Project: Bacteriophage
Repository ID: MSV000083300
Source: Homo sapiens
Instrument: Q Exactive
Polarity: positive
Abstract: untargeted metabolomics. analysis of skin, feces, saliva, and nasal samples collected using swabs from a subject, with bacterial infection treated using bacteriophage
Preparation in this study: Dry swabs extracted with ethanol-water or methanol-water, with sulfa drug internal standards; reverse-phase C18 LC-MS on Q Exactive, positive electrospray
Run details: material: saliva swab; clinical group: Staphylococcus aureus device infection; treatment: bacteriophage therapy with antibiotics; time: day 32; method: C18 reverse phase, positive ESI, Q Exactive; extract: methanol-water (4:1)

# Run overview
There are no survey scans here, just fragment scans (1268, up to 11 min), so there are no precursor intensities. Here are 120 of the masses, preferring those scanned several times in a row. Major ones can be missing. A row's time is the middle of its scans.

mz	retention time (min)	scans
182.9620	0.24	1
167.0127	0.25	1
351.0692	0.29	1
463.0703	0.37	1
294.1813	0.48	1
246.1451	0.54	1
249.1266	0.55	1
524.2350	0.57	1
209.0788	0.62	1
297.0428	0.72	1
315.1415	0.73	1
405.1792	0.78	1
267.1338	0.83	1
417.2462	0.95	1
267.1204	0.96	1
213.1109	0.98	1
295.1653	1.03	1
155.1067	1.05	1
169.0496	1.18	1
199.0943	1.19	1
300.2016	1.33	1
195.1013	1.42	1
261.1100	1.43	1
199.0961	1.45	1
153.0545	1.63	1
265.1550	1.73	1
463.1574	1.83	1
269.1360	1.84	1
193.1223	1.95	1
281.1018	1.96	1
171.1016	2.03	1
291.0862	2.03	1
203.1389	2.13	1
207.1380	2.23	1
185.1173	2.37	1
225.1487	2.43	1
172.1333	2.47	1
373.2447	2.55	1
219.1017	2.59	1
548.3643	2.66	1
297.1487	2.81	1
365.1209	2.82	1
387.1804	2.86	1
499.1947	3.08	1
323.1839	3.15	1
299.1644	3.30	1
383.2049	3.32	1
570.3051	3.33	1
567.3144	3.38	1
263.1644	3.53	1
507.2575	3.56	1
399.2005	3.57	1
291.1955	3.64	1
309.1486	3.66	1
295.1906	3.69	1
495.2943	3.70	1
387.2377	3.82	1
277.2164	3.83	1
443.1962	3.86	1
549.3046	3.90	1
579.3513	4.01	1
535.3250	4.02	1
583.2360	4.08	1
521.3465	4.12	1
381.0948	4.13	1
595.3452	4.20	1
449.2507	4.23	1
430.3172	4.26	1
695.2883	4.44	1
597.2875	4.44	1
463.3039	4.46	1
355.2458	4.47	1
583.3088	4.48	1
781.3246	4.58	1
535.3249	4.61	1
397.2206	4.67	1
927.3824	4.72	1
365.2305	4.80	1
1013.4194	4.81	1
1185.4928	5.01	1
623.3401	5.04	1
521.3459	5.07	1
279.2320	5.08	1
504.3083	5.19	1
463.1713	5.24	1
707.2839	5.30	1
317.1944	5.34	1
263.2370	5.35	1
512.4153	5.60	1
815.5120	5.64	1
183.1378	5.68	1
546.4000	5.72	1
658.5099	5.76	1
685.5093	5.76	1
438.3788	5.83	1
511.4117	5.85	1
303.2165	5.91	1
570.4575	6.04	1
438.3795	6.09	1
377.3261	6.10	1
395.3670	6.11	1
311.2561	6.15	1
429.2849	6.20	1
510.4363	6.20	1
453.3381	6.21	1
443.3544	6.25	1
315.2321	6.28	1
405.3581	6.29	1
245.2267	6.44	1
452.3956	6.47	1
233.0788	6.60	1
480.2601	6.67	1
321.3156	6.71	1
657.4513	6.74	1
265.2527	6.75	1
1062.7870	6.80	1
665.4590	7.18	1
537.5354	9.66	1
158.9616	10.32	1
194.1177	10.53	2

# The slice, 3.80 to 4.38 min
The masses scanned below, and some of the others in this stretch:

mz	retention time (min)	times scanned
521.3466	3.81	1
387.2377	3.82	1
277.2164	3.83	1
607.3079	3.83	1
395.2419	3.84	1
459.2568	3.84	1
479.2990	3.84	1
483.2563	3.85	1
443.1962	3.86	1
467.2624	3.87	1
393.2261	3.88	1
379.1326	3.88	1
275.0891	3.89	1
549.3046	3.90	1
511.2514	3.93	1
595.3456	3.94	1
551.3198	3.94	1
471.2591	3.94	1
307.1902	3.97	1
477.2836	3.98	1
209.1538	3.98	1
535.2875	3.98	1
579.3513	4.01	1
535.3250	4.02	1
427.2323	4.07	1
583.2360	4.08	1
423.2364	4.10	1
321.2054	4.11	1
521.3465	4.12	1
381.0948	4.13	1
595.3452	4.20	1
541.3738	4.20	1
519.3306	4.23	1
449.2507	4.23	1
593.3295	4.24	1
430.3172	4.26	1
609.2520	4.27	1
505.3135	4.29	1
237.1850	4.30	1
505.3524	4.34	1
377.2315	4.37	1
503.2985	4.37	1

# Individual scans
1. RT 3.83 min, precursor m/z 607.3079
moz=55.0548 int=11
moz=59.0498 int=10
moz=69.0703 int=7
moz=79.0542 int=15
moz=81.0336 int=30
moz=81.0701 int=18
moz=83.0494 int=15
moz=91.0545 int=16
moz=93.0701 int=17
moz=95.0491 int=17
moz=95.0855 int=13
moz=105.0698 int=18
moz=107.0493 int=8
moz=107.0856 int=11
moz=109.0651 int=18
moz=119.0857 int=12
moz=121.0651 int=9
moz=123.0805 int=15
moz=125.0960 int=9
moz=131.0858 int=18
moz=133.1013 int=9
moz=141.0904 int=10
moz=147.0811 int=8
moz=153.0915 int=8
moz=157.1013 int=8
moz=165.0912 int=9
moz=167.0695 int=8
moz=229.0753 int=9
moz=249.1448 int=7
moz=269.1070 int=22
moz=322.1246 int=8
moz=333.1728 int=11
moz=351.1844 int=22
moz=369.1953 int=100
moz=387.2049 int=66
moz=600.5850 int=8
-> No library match. Formula: undetermined. By mass alone: 157.1013 C12H13+, 153.0915 C9H13O2+, 133.1013 C10H13+, 131.0858 C10H11+, 125.0960 C8H13O+, 123.0805 C8H11O+, 121.0651 C8H9O+, 119.0857 C9H11+, 109.0651 C7H9O+, 107.0856 C8H11+, 107.0493 C7H7O+, 105.0698 C8H9+, 95.0855 C7H11+, 95.0491 C6H7O+, 93.0701 C7H9+, 91.0545 C7H7+, 83.0494 C5H7O+, 81.0701 C6H9+, 81.0336 C5H5O+, 79.0542 C6H7+, 69.0703 C5H9+, 55.0548 C4H7+. Commonly read as 91.0545 (benzyl or tropylium), though other structures fit.

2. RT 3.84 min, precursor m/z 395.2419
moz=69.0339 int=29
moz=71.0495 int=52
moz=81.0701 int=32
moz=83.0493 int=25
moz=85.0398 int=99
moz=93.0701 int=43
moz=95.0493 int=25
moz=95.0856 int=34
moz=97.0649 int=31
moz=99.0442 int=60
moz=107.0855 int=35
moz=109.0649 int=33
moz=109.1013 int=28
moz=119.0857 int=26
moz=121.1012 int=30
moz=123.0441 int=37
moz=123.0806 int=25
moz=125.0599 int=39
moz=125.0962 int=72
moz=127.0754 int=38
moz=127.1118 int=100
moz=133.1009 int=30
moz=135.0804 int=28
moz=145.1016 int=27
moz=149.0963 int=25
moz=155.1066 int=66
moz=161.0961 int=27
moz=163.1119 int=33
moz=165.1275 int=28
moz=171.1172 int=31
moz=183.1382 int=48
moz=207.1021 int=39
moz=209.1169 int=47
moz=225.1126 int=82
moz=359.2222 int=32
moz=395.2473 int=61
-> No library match. Formula: undetermined. By mass alone: 171.1172 C13H15+, 165.1275 C11H17O+, 163.1119 C11H15O+, 155.1066 C9H15O2+, 149.0963 C10H13O+, 145.1016 C11H13+, 135.0804 C9H11O+, 133.1009 C10H13+, 127.1118 C8H15O+, 127.0754 C7H11O2+, 125.0962 C8H13O+, 125.0599 C7H9O2+, 123.0806 C8H11O+, 123.0441 C7H7O2+, 121.1012 C9H13+, 119.0857 C9H11+, 109.1013 C8H13+, 109.0649 C7H9O+, 107.0855 C8H11+, 99.0442 C5H7O2+, 97.0649 C6H9O+, 95.0856 C7H11+, 95.0493 C6H7O+, 93.0701 C7H9+, 85.0398 C3H5N2O+, 83.0493 C5H7O+, 81.0701 C6H9+, 71.0495 C4H7O+, 69.0339 C4H5O+.

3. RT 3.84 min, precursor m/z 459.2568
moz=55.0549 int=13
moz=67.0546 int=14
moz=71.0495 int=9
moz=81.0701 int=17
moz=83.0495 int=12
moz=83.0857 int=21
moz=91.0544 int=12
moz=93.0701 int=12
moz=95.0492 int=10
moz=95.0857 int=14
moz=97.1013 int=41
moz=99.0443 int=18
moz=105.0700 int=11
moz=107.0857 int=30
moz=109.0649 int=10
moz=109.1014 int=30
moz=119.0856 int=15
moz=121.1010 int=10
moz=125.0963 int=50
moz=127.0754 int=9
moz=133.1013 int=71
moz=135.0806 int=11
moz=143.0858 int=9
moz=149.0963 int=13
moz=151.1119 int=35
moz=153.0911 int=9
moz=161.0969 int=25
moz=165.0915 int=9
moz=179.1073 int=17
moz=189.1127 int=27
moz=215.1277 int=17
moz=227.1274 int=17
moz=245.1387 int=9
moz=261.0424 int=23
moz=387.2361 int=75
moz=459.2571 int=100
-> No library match. Candidate ion formulas, none certain: C27H39O4S+ 0.25; C21H40NaO9+ 0.09. By mass alone: 165.0915 C10H13O2+, 151.1119 C10H15O+, 149.0963 C10H13O+, 143.0858 C11H11+, 135.0806 C9H11O+, 133.1013 C10H13+, 127.0754 C7H11O2+, 125.0963 C8H13O+, 121.1010 C9H13+, 119.0856 C9H11+, 109.1014 C8H13+, 109.0649 C7H9O+, 107.0857 C8H11+, 105.0700 C8H9+, 99.0443 C5H7O2+, 97.1013 C7H13+, 95.0857 C7H11+, 95.0492 C6H7O+, 93.0701 C7H9+, 91.0544 C7H7+, 83.0857 C6H11+, 83.0495 C5H7O+, 81.0701 C6H9+, 71.0495 C4H7O+, 67.0546 C5H7+. Commonly read as 91.0544 (benzyl or tropylium), though other structures fit.

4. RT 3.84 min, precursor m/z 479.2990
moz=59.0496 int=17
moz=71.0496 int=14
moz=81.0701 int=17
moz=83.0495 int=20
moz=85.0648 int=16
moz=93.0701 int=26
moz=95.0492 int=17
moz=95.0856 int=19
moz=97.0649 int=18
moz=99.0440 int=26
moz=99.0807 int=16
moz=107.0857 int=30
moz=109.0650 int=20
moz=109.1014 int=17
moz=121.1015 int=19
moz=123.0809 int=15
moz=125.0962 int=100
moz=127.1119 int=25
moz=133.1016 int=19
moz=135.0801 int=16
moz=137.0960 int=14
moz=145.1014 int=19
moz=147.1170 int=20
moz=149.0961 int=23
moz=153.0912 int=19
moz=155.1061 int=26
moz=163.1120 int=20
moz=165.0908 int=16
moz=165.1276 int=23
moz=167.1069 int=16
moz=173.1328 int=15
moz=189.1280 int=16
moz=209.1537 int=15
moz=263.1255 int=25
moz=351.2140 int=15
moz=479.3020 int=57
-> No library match. Candidate ion formulas, none certain: C27H43O7+ 0.16. By mass alone: 173.1328 C13H17+, 167.1069 C10H15O2+, 165.1276 C11H17O+, 163.1120 C11H15O+, 153.0912 C9H13O2+, 149.0961 C10H13O+, 147.1170 C11H15+, 145.1014 C11H13+, 137.0960 C9H13O+, 135.0801 C9H11O+, 133.1016 C10H13+, 127.1119 C8H15O+, 125.0962 C8H13O+, 123.0809 C8H11O+, 121.1015 C9H13+, 109.1014 C8H13+, 109.0650 C7H9O+, 107.0857 C8H11+, 99.0807 C6H11O+, 99.0440 C5H7O2+, 97.0649 C6H9O+, 95.0856 C7H11+, 95.0492 C6H7O+, 93.0701 C7H9+, 85.0648 C5H9O+, 83.0495 C5H7O+, 81.0701 C6H9+, 71.0496 C4H7O+, 59.0496 C3H7O+.

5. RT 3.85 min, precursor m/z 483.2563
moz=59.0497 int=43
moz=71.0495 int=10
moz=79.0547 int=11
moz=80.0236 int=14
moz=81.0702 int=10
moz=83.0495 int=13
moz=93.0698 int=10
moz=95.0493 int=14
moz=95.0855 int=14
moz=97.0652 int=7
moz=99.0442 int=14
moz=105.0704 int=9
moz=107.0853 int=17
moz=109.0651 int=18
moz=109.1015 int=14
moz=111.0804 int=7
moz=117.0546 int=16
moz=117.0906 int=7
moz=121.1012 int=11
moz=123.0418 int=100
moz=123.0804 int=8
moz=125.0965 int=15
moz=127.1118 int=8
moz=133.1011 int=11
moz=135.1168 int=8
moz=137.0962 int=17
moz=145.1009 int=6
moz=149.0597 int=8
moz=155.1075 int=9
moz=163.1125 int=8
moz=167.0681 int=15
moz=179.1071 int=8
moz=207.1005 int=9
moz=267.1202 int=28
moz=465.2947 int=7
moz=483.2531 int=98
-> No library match. Candidate ion formulas, none certain: C23H40NaO9+ 0.27. By mass alone: 163.1125 C11H15O+, 145.1009 C11H13+, 137.0962 C9H13O+, 135.1168 C10H15+, 133.1011 C10H13+, 127.1118 C8H15O+, 125.0965 C8H13O+, 123.0804 C8H11O+, 121.1012 C9H13+, 117.0546 C5H9O3+, 111.0804 C7H11O+, 109.1015 C8H13+, 109.0651 C7H9O+, 107.0853 C8H11+, 105.0704 C8H9+, 99.0442 C5H7O2+, 97.0652 C6H9O+, 95.0855 C7H11+, 95.0493 C6H7O+, 93.0698 C7H9+, 83.0495 C5H7O+, 81.0702 C6H9+, 79.0547 C6H7+, 71.0495 C4H7O+, 59.0497 C3H7O+.

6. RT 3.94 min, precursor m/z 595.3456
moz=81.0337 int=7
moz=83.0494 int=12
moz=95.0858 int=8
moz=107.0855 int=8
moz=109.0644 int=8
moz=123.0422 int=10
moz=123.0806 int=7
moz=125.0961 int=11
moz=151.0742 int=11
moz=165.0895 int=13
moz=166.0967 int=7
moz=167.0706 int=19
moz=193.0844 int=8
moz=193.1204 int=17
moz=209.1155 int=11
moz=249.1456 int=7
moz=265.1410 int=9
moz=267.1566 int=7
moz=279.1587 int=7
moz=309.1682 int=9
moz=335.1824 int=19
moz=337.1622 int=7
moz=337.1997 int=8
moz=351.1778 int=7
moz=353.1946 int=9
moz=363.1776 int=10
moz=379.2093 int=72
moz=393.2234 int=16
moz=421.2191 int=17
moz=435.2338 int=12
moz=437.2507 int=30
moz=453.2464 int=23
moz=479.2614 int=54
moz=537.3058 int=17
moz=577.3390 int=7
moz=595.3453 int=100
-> C30H52NaO10+; most likely C30H52O10 as [M+Na]+. No structure assigned.
Fragment ions: 81.0337: C5H5O+ | 83.0494: C5H7O+ | 95.0858: C7H11+ | 107.0855: C8H11+ | 109.0644: C7H9O+ | 123.0422: C5H8NaO2+ | 123.0806: C8H11O+ | 125.0961: C8H13O+ | 165.0895: C8H14NaO2+ | 167.0706: C9H11O3+ | 193.0844: C9H14NaO3+ | 193.1204: C10H18NaO2+ | 209.1155: C10H18NaO3+ | 249.1456: C13H22NaO3+ | 265.1410: C13H22NaO4+ | 267.1566: C13H24NaO4+ | 279.1587: C16H23O4+ | 309.1682: C15H26NaO5+ | 335.1824: C17H28NaO5+ | 337.1622: C16H26NaO6+ | 337.1997: C17H30NaO5+ | 351.1778: C17H28NaO6+ | 353.1946: C17H30NaO6+ | 363.1776: C18H28NaO6+ | 379.2093: C19H32NaO6+ | 421.2191: C21H34NaO7+ | 437.2507: C22H38NaO7+ | 453.2464: C22H38NaO8+ | 479.2614: C24H40NaO8+ | 595.3453: C30H52NaO10+ (precursor)

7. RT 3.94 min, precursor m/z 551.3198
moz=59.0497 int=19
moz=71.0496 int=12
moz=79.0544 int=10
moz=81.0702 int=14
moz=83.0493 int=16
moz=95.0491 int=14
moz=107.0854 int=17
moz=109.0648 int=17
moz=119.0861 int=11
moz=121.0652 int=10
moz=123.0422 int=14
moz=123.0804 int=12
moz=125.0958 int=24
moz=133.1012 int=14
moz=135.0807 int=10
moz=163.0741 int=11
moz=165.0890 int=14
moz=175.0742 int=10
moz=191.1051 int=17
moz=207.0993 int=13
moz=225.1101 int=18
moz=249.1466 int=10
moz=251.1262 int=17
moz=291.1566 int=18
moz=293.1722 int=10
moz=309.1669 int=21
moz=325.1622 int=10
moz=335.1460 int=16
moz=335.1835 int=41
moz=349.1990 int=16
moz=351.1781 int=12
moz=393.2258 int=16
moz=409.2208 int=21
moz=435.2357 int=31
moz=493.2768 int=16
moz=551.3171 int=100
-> Tentative composition C28H48NaO9+.
Fragment ions: 59.0497: C3H7O+ | 71.0496: C4H7O+ | 79.0544: C6H7+ | 81.0702: C6H9+ | 83.0493: C5H7O+ | 95.0491: C6H7O+ | 107.0854: C8H11+ | 109.0648: C7H9O+ | 119.0861: C9H11+ | 121.0652: C8H9O+ | 123.0422: C5H8NaO2+ | 123.0804: C8H11O+ | 125.0958: C8H13O+ | 133.1012: C10H13+ | 135.0807: C9H11O+ | 163.0741: C8H12NaO2+ | 165.0890: C8H14NaO2+ | 191.1051: C10H16NaO2+ | 207.0993: C10H16NaO3+ | 225.1101: C10H18NaO4+ | 249.1466: C13H22NaO3+ | 251.1262: C12H20NaO4+ | 291.1566: C15H24NaO4+ | 293.1722: C15H26NaO4+ | 309.1669: C15H26NaO5+ | 325.1622: C15H26NaO6+ | 335.1460: C16H24NaO6+ | 335.1835: C17H28NaO5+ | 349.1990: C18H30NaO5+ | 351.1781: C17H28NaO6+ | 393.2258: C20H34NaO6+ | 409.2208: C20H34NaO7+ | 435.2357: C22H36NaO7+ | 493.2768: C25H42NaO8+ (loss of C3H6O) | 551.3171: C28H48NaO9+ (precursor)

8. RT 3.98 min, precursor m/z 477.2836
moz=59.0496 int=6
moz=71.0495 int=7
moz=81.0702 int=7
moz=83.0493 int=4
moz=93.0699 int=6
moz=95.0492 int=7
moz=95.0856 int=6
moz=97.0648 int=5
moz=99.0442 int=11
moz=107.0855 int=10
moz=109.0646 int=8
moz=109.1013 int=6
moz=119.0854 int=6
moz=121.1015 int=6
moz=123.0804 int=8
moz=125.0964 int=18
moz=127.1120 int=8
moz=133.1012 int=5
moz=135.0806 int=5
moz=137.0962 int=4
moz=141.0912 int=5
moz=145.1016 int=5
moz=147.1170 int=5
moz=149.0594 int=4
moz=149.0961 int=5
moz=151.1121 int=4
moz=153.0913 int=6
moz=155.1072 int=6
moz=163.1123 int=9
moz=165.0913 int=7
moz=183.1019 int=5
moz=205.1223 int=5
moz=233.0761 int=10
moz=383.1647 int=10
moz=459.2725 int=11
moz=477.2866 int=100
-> Tentative composition C27H41O7+. This scan alone may not settle the call.
Fragment ions: 59.0496: C3H7O+ | 71.0495: C4H7O+ | 81.0702: C6H9+ | 83.0493: C5H7O+ | 93.0699: C7H9+ | 95.0492: C6H7O+ | 95.0856: C7H11+ | 97.0648: C6H9O+ | 99.0442: C5H7O2+ | 107.0855: C8H11+ | 109.0646: C7H9O+ | 109.1013: C8H13+ | 119.0854: C9H11+ | 121.1015: C9H13+ | 123.0804: C8H11O+ | 125.0964: C8H13O+ | 127.1120: C8H15O+ | 133.1012: C10H13+ | 135.0806: C9H11O+ | 137.0962: C9H13O+ | 141.0912: C8H13O2+ | 145.1016: C11H13+ | 147.1170: C11H15+ | 149.0594: C9H9O2+ | 149.0961: C10H13O+ | 151.1121: C10H15O+ | 153.0913: C9H13O2+ | 155.1072: C9H15O2+ | 163.1123: C11H15O+ | 165.0913: C10H13O2+ | 183.1019: C10H15O3+ | 205.1223: C13H17O2+ | 477.2866: C27H41O7+ (precursor)

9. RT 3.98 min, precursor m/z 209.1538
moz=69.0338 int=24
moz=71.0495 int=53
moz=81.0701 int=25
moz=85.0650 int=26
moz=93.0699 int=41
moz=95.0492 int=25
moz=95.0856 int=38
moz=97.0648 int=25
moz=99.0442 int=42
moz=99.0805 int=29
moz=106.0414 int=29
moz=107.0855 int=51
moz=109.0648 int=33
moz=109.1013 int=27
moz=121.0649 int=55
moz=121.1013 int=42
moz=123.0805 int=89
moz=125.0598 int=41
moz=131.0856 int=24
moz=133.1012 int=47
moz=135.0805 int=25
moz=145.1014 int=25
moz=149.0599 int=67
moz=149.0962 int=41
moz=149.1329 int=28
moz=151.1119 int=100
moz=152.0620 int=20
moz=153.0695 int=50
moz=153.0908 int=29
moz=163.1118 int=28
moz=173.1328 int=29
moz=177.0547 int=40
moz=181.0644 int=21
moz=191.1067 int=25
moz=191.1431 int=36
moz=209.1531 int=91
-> C13H21O2+; most likely C13H20O2 as [M+H]+. No structure assigned.
Fragment ions: 69.0338: C4H5O+ | 71.0495: C4H7O+ | 81.0701: C6H9+ | 85.0650: C5H9O+ | 93.0699: C7H9+ | 95.0492: C6H7O+ | 95.0856: C7H11+ | 97.0648: C6H9O+ | 99.0442: C5H7O2+ | 99.0805: C6H11O+ | 106.0414: C7H6O+• | 107.0855: C8H11+ | 109.0648: C7H9O+ | 109.1013: C8H13+ | 121.0649: C8H9O+ (loss of C5H12O) | 121.1013: C9H13+ (loss of C4H8O2) | 123.0805: C8H11O+ (loss of C5H10O) | 125.0598: C7H9O2+ (loss of C6H12) | 131.0856: C10H11+ | 133.1012: C10H13+ (loss of C3H8O2) | 135.0805: C9H11O+ (loss of C4H10O) | 145.1014: C11H13+ | 149.0962: C10H13O+ (loss of C3H8O) | 149.1329: C11H17+ (loss of C2H4O2) | 151.1119: C10H15O+ (loss of C3H6O) | 153.0908: C9H13O2+ (loss of C4H8) | 163.1118: C11H15O+ (loss of C2H6O) | 173.1328: C13H17+ (loss of 2 H2O) | 191.1431: C13H19O+ (loss of H2O) | 209.1531: C13H21O2+ (precursor)

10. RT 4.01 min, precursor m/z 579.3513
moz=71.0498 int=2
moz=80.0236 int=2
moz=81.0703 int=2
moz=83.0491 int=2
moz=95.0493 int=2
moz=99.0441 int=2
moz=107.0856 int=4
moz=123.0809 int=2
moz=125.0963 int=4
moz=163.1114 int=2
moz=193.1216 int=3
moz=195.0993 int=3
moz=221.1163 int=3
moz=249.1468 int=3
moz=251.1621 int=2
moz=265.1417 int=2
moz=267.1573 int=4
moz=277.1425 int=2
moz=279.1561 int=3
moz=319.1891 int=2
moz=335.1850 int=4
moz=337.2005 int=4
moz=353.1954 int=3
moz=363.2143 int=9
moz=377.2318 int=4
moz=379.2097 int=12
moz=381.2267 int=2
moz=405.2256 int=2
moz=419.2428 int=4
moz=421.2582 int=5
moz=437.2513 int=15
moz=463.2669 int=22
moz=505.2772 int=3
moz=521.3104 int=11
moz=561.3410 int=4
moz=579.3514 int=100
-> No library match. Formula: undetermined. Precursor loses H2O to 561.3410. By mass alone: 125.0963 C8H13O+, 123.0809 C8H11O+, 107.0856 C8H11+, 99.0441 C5H7O2+, 95.0493 C6H7O+, 83.0491 C5H7O+, 81.0703 C6H9+, 71.0498 C4H7O+.

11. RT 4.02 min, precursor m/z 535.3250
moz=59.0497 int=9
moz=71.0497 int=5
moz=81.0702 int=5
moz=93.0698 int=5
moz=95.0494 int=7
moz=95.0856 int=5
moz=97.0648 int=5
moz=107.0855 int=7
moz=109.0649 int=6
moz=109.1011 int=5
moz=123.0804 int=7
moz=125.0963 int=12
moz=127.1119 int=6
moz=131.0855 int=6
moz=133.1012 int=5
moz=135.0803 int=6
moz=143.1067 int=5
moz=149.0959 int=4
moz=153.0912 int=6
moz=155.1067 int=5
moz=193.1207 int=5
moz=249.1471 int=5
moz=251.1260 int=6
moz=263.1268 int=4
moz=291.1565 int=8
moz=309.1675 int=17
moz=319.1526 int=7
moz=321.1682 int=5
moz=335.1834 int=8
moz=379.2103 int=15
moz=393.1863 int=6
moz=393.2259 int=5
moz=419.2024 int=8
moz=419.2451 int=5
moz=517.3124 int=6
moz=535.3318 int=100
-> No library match. Candidate ion formulas, none certain: C28H48NaO8+ 0.55. The first would be C28H48O8 as [M+Na]+. Under C28H48NaO8+: assigned product ions: 517.3124 C28H46NaO7+, 393.2259 C20H34NaO6+, 379.2103 C19H32NaO6+, 335.1834 C17H28NaO5+, 321.1682 C16H26NaO5+, 319.1526 C16H24NaO5+, 309.1675 C15H26NaO5+, 291.1565 C15H24NaO4+, 251.1260 C12H20NaO4+, 249.1471 C13H22NaO3+, 193.1207 C10H18NaO2+, 155.1067 C9H15O2+, 153.0912 C9H13O2+, 149.0959 C10H13O+, 143.1067 C8H15O2+, 135.0803 C9H11O+, 133.1012 C10H13+, 131.0855 C10H11+, 127.1119 C8H15O+, 125.0963 C8H13O+, 123.0804 C8H11O+, 109.1011 C8H13+, 109.0649 C7H9O+, 107.0855 C8H11+, 97.0648 C6H9O+, 95.0856 C7H11+, 95.0494 C6H7O+, 93.0698 C7H9+, 81.0702 C6H9+, 71.0497 C4H7O+, 59.0497 C3H7O+.

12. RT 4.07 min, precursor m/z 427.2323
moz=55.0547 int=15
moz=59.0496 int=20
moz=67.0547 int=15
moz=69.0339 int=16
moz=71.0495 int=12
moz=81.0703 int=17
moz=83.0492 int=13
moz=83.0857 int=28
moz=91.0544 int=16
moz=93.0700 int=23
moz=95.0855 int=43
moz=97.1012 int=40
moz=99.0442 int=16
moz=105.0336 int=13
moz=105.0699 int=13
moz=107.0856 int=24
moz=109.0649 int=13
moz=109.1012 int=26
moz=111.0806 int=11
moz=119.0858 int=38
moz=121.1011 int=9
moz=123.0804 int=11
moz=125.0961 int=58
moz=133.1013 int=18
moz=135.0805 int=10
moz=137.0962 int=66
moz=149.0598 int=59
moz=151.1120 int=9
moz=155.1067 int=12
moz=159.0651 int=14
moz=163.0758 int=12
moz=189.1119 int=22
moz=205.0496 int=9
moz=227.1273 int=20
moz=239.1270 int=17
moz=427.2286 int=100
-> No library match. Candidate ion formulas, none certain: C22H35O8+ 0.88. Under C22H35O8+: peaks explained: 227.1273 C12H19O4+, 205.0496 C11H9O4+, 189.1119 C9H17O4+, 163.0758 C10H11O2+, 159.0651 C7H11O4+, 155.1067 C9H15O2+, 151.1120 C10H15O+, 149.0598 C9H9O2+, 137.0962 C9H13O+, 135.0805 C9H11O+, 133.1013 C10H13+, 125.0961 C8H13O+, 123.0804 C8H11O+, 121.1011 C9H13+, 119.0858 C9H11+, 111.0806 C7H11O+, 109.1012 C8H13+, 109.0649 C7H9O+, 107.0856 C8H11+, 105.0699 C8H9+, 105.0336 C7H5O+, 99.0442 C5H7O2+, 97.1012 C7H13+, 95.0855 C7H11+, 93.0700 C7H9+, 91.0544 C7H7+, 83.0857 C6H11+, 83.0492 C5H7O+, 81.0703 C6H9+, 71.0495 C4H7O+, 69.0339 C4H5O+, 67.0547 C5H7+, 59.0496 C3H7O+, 55.0547 C4H7+.

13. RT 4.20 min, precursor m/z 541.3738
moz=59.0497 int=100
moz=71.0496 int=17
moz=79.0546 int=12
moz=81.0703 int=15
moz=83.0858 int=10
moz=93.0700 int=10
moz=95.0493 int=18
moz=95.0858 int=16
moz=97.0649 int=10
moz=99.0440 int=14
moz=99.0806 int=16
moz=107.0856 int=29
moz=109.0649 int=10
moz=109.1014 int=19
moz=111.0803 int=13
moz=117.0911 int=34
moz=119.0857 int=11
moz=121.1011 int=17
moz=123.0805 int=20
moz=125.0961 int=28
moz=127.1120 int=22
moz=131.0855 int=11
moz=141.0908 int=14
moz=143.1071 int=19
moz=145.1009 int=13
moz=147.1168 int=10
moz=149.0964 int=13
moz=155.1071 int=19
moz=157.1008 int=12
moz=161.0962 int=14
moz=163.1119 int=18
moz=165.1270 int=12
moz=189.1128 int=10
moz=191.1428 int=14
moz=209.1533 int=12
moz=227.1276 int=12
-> Tentative composition C30H53O8+.
Fragment ions: 59.0497: C3H7O+ | 71.0496: C4H7O+ | 79.0546: C6H7+ | 81.0703: C6H9+ | 83.0858: C6H11+ | 93.0700: C7H9+ | 95.0493: C6H7O+ | 95.0858: C7H11+ | 97.0649: C6H9O+ | 99.0440: C5H7O2+ | 99.0806: C6H11O+ | 107.0856: C8H11+ | 109.0649: C7H9O+ | 109.1014: C8H13+ | 111.0803: C7H11O+ | 117.0911: C6H13O2+ | 119.0857: C9H11+ | 121.1011: C9H13+ | 123.0805: C8H11O+ | 125.0961: C8H13O+ | 127.1120: C8H15O+ | 131.0855: C10H11+ | 141.0908: C8H13O2+ | 143.1071: C8H15O2+ | 145.1009: C11H13+ | 147.1168: C11H15+ | 149.0964: C10H13O+ | 155.1071: C9H15O2+ | 157.1008: C12H13+ | 161.0962: C11H13O+ | 163.1119: C11H15O+ | 165.1270: C11H17O+ | 189.1128: C9H17O4+ | 191.1428: C13H19O+ | 209.1533: C13H21O2+ | 227.1276: C12H19O4+

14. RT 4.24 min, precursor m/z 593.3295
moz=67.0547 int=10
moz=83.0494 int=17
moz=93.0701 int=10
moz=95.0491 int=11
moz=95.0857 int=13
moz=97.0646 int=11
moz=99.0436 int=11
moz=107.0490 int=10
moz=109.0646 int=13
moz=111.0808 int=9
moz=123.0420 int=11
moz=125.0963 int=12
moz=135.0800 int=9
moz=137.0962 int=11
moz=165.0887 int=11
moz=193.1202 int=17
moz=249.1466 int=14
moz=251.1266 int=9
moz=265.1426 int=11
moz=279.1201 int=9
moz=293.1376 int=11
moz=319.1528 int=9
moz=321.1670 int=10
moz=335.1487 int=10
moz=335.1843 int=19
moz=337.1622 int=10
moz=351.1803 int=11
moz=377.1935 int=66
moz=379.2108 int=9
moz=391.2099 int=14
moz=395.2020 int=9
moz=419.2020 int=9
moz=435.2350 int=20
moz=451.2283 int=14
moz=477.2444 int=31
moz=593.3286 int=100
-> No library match. Formula: undetermined. By mass alone: 137.0962 C9H13O+, 125.0963 C8H13O+, 111.0808 C7H11O+, 109.0646 C7H9O+, 107.0490 C7H7O+, 97.0646 C6H9O+, 95.0857 C7H11+, 95.0491 C6H7O+, 93.0701 C7H9+, 83.0494 C5H7O+, 67.0547 C5H7+.

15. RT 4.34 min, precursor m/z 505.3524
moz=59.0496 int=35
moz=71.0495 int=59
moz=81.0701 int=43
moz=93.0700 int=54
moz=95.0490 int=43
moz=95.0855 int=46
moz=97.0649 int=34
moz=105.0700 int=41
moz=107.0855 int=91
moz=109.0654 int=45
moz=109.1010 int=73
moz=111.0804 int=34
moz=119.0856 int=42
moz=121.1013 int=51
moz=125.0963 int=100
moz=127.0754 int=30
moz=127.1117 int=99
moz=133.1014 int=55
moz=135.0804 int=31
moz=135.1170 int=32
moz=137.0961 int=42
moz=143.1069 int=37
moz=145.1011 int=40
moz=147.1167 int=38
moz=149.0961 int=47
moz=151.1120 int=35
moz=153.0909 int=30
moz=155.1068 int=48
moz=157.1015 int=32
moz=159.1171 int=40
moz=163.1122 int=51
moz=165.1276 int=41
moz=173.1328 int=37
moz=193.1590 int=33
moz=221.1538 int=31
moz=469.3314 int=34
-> Composition C30H49O6+; not identified further. This scan alone may not settle the call.
Fragment ions: 59.0496: C3H7O+ | 71.0495: C4H7O+ | 81.0701: C6H9+ | 93.0700: C7H9+ | 95.0490: C6H7O+ | 95.0855: C7H11+ | 97.0649: C6H9O+ | 105.0700: C8H9+ | 107.0855: C8H11+ | 109.0654: C7H9O+ | 109.1010: C8H13+ | 111.0804: C7H11O+ | 119.0856: C9H11+ | 121.1013: C9H13+ | 125.0963: C8H13O+ | 127.0754: C7H11O2+ | 127.1117: C8H15O+ | 133.1014: C10H13+ | 135.0804: C9H11O+ | 135.1170: C10H15+ | 137.0961: C9H13O+ | 143.1069: C8H15O2+ | 145.1011: C11H13+ | 147.1167: C11H15+ | 149.0961: C10H13O+ | 151.1120: C10H15O+ | 153.0909: C9H13O2+ | 155.1068: C9H15O2+ | 157.1015: C12H13+ | 159.1171: C12H15+ | 163.1122: C11H15O+ | 165.1276: C11H17O+ | 173.1328: C13H17+ | 193.1590: C13H21O+ | 221.1538: C14H21O2+ | 469.3314: C30H45O4+ (loss of 2 H2O)

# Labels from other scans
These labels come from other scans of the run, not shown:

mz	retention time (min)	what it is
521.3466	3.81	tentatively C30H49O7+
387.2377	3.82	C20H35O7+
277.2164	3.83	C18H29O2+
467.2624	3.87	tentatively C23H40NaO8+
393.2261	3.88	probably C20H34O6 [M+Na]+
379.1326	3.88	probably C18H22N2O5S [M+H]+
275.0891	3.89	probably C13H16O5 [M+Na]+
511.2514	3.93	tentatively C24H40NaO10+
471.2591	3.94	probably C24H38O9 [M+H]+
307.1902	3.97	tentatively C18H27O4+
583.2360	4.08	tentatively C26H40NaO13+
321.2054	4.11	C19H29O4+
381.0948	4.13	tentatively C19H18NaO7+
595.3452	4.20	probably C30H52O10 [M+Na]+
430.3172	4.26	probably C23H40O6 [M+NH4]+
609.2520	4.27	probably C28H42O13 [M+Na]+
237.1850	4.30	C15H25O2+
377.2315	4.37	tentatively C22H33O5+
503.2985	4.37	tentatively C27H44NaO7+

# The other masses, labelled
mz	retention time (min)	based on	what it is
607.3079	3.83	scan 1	not assigned
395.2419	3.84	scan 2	not assigned
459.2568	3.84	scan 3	not assigned
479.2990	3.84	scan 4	not assigned
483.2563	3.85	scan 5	not assigned
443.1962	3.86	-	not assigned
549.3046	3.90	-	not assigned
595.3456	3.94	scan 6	probably C30H52O10 [M+Na]+
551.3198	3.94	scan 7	tentatively C28H48NaO9+
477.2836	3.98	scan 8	tentatively C27H41O7+
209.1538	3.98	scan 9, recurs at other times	probably C13H20O2 [M+H]+ (perhaps background, or a peak's tail)
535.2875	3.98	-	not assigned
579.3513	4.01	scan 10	not assigned
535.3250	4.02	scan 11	not assigned
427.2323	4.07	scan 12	not assigned
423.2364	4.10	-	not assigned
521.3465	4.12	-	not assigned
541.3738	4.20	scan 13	tentatively C30H53O8+
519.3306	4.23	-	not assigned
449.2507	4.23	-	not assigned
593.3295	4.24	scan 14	not assigned
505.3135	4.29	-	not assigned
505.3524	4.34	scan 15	probably C30H49O6+